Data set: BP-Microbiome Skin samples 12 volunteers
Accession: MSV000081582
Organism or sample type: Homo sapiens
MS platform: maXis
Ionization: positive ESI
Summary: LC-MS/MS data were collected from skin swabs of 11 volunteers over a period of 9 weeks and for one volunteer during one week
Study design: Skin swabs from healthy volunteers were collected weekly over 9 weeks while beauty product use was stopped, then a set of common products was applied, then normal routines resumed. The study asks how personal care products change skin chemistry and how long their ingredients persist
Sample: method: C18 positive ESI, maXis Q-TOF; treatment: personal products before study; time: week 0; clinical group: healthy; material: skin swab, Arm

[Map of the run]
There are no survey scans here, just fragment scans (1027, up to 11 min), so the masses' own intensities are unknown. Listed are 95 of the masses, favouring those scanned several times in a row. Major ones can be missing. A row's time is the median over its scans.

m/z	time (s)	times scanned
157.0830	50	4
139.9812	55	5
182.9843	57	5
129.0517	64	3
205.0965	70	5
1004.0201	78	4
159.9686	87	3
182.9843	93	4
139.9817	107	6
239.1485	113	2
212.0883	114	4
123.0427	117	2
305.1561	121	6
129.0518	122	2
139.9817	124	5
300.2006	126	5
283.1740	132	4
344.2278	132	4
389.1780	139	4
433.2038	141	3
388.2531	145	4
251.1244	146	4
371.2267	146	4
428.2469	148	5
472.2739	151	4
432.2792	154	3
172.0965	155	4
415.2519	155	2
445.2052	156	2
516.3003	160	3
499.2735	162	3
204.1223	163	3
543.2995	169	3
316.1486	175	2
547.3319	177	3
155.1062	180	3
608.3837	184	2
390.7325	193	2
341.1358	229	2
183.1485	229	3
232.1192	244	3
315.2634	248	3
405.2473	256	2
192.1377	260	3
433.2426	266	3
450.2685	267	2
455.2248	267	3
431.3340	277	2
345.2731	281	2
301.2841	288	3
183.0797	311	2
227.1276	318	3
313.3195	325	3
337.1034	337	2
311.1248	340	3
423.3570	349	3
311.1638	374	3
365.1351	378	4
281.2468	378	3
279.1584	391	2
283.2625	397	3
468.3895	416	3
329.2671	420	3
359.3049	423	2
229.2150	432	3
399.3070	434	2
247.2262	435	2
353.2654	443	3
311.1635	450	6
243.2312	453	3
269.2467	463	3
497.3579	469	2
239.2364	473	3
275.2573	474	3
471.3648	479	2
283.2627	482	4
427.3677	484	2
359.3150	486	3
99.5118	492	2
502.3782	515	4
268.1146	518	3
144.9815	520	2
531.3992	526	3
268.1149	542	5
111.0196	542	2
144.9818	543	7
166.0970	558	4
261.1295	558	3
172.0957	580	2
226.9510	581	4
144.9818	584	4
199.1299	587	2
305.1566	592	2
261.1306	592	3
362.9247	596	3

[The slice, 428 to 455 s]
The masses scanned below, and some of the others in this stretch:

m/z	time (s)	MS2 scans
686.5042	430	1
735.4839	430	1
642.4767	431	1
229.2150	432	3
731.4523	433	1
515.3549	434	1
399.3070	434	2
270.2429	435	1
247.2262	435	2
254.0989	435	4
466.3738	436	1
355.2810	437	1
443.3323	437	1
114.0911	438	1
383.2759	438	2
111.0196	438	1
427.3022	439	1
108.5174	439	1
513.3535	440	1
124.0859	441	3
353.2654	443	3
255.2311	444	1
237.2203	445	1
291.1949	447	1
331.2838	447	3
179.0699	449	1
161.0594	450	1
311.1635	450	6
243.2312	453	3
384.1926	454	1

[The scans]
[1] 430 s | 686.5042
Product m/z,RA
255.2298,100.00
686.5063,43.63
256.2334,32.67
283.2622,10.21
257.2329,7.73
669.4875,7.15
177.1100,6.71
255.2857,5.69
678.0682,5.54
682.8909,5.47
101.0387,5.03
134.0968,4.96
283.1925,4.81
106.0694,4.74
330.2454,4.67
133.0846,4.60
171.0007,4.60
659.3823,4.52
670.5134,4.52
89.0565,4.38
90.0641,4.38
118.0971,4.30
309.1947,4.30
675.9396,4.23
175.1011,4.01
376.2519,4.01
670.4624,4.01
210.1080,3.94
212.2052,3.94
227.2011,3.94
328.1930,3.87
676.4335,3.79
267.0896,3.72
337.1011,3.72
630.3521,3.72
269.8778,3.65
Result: Likely formula C34H68O12 ([M+NH4]+, ion C34H72NO12+). Class: Fatty Acyls. A better scan would help confirm this.
Candidates for C34H68O12 [M+NH4]+, with the chance of each: CCCCCCCCCCCCCC(=O)OCCOCCOCCOCCOCCOCCOCCOCCOCCOCCO 0.41; not listed 0.59
Peak formulas, by exact mass: 101.0387 C8H5+; 133.0846 C6H13O3+; 255.2298 C16H31O2+; 283.2622 C18H35O2+; 330.2454 C21H32NO2+; 686.5063 C34H72NO12+ precursor

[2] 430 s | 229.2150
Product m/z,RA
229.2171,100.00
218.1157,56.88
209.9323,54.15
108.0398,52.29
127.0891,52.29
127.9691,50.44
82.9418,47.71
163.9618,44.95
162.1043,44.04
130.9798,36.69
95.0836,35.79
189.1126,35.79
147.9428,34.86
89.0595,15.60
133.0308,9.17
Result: Ion formula C14H29O2+; adduct and structure open. A better scan would help confirm this. Much of the strong signal is not assigned to this ion.

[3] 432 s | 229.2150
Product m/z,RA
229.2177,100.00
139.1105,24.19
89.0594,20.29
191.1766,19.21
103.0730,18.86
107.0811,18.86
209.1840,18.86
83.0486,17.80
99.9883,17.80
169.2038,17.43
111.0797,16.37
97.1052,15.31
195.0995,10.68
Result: Ion formula C14H29O2+; adduct and structure open. A better scan would help confirm this.

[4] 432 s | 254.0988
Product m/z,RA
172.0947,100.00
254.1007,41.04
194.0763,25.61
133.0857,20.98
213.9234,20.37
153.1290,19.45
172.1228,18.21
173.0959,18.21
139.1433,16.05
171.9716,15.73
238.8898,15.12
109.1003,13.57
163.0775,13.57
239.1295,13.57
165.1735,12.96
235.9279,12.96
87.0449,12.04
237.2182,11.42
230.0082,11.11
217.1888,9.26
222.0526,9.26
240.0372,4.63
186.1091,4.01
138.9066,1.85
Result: Ion formula probably C10H17NNaO5+. A better scan would help confirm this.

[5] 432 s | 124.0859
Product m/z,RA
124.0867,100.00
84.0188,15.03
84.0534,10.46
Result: Ion formula C6H10N3+; adduct and structure open. A better scan would help confirm this.

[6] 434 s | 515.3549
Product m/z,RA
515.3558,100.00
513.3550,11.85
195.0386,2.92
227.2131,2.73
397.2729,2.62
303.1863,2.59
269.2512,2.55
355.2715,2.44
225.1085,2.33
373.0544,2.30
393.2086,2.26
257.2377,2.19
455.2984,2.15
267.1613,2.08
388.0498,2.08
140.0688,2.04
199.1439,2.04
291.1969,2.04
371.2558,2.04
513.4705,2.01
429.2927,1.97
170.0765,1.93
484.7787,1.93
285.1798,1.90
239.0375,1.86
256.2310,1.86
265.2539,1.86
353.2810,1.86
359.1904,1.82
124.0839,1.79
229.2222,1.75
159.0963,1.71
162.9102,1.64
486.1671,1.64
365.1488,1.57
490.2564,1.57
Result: Ion formula C26H52NaO8+; adduct and structure open. Another ion of the same compound would help confirm this.

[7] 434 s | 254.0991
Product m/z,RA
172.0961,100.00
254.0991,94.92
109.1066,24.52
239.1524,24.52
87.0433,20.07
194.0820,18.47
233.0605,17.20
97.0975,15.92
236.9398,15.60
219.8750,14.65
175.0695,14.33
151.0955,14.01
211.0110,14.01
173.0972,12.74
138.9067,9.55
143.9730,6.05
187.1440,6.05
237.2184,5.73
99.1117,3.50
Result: Ion formula probably C10H17NNaO5+.

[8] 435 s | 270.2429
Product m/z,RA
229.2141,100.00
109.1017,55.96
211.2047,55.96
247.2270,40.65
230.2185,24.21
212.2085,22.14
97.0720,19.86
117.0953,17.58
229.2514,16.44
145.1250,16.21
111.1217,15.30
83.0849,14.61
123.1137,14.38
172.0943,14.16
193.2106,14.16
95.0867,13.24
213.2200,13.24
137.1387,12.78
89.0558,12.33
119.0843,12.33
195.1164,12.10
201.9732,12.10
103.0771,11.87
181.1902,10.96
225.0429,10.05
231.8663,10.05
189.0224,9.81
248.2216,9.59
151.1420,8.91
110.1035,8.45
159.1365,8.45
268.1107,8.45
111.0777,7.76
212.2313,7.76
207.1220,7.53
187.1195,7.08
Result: Ion formula C16H32NO2+; adduct and structure open. Much of the strong signal is not assigned to this ion.

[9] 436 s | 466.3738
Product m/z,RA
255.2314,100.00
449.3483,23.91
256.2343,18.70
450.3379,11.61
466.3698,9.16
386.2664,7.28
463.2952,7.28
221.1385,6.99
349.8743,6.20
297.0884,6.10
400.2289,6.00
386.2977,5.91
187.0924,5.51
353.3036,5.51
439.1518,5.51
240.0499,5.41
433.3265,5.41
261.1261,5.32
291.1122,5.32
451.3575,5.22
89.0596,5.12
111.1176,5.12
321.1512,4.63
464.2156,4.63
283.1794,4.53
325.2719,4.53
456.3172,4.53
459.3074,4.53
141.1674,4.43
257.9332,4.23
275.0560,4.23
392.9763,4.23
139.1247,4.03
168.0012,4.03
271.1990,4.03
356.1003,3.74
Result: Ion formula probably C24H52NO7+.
Peak formulas, by exact mass: 111.1176 C8H15+; 255.2314 C16H31O2+; 353.3036 C22H41O3+; 449.3483 C24H49O7+ (NH3 lost); 450.3379 C23H48NO7+ (CH4 lost); 466.3698 C24H52NO7+ precursor

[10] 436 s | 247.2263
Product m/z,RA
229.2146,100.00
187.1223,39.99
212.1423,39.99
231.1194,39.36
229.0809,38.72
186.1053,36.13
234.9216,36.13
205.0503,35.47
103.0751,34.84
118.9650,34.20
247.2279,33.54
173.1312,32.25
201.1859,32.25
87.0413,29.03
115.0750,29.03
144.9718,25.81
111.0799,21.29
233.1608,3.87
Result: Ion formula probably C14H31O3+. A better scan would help confirm this. Much of the strong signal is not assigned to this ion.

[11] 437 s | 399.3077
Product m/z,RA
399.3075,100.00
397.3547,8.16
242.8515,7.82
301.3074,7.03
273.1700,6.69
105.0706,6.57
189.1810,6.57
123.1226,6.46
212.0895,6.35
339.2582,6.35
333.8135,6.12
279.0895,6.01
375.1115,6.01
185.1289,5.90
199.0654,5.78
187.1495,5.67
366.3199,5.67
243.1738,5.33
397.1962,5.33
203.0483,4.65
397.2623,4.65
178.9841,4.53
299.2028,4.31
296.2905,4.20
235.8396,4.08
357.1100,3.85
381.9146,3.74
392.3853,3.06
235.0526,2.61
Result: Ion formula C21H44NaO5+; adduct and structure open. Another ion of the same compound would help confirm this.

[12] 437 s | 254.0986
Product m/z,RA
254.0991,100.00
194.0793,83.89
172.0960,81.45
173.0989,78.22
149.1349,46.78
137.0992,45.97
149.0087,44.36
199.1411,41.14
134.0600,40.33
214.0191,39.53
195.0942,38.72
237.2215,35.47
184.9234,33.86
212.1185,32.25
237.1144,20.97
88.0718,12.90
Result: Ion formula probably C10H17NNaO5+. A better scan would help confirm this.

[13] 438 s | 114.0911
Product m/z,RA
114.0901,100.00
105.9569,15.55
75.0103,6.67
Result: Ion formula probably C6H12NO+. A better scan would help confirm this.

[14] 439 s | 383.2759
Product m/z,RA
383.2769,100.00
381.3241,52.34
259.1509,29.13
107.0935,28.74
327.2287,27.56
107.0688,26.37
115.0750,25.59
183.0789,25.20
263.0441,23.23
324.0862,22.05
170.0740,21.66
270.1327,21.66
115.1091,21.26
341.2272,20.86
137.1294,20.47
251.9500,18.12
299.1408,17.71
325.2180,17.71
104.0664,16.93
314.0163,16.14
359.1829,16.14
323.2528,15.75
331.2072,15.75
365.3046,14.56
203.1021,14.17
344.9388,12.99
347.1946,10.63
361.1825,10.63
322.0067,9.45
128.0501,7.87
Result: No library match. No confident formula. Losses from the precursor: C3H6 to 341.2272, C2H4O2 to 323.2528. Fragments with one fitting formula: 128.0501 C9H6N+, 107.0688 C4H11O3+.

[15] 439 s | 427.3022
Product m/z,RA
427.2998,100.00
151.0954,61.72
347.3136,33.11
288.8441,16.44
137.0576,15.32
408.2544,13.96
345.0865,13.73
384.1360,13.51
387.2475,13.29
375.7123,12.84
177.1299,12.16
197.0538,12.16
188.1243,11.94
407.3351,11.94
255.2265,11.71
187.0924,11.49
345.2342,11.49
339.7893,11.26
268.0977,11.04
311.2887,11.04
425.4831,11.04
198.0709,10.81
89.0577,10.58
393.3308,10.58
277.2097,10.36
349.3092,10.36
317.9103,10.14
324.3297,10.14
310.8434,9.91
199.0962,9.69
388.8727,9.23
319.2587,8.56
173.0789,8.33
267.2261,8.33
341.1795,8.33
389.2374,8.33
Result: Ion formula probably C22H44NaO6+. Another ion of the same compound would help confirm this.

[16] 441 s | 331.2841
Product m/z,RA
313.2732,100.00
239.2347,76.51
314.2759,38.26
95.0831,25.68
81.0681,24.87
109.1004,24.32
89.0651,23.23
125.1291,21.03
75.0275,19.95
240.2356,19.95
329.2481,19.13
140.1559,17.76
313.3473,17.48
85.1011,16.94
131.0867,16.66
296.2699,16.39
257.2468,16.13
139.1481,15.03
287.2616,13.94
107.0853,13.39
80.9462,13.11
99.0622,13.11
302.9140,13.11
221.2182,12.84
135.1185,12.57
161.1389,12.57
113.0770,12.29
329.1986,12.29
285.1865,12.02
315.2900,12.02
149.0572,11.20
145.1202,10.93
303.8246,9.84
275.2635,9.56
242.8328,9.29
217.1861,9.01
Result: Ion formula C19H39O4+; adduct and structure open.

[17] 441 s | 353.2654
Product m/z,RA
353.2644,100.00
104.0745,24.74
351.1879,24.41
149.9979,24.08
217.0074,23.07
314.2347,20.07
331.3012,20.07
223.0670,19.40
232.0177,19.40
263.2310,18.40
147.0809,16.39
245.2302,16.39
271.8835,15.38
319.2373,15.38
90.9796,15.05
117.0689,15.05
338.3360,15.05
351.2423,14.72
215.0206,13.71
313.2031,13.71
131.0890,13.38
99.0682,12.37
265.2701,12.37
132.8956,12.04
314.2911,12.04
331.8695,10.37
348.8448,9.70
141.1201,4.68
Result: Ion formula probably C19H38NaO4+. Another ion of the same compound would help confirm this. Much of the strong signal is not assigned to this ion.

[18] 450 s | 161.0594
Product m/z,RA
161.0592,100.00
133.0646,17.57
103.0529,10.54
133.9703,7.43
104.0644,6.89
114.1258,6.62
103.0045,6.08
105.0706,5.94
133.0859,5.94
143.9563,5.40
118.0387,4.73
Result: Ion formula C10H9O2+; adduct and structure open.

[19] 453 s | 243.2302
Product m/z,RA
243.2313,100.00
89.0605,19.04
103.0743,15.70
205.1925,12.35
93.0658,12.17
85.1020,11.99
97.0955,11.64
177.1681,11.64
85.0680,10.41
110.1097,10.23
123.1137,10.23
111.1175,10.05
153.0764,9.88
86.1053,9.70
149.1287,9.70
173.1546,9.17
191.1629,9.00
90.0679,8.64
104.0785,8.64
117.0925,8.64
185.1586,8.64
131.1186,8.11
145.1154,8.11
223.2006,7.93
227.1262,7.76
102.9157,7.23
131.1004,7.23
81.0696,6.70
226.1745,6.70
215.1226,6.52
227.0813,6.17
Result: Ion formula probably C15H31O2+.

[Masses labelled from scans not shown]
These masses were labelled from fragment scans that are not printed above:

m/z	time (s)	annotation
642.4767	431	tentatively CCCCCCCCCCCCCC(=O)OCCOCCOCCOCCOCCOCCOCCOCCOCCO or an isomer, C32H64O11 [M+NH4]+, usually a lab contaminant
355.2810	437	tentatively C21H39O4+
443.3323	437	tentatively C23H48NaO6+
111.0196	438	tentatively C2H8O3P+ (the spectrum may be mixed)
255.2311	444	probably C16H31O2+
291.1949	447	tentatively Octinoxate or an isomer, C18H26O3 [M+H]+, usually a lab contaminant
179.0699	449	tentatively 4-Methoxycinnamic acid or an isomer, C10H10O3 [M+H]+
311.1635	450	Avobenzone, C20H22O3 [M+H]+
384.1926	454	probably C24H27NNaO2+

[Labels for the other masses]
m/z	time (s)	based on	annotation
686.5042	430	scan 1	probably C34H68O12 [M+NH4]+
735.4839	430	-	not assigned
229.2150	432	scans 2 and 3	probably C14H29O2+ (the spectrum may be mixed)
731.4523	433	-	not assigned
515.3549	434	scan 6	probably C26H52NaO8+
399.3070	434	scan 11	probably C21H44NaO5+
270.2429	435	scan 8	probably C16H32NO2+ (the spectrum may be mixed)
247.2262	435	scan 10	tentatively C14H31O3+ (the spectrum may be mixed)
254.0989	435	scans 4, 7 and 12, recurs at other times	tentatively C10H17NNaO5+ (perhaps background, or a peak's tail)
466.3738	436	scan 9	tentatively C24H52NO7+
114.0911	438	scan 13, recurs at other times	tentatively C6H12NO+ (perhaps background, or a peak's tail)
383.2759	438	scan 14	not assigned
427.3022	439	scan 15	tentatively C22H44NaO6+
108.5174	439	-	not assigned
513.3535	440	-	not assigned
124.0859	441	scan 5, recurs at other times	probably C6H10N3+ (perhaps background, or a peak's tail)
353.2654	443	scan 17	tentatively C19H38NaO4+ (the spectrum may be mixed)
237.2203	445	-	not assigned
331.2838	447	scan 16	probably C19H39O4+
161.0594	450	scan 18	probably C10H9O2+
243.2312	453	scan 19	tentatively C15H31O2+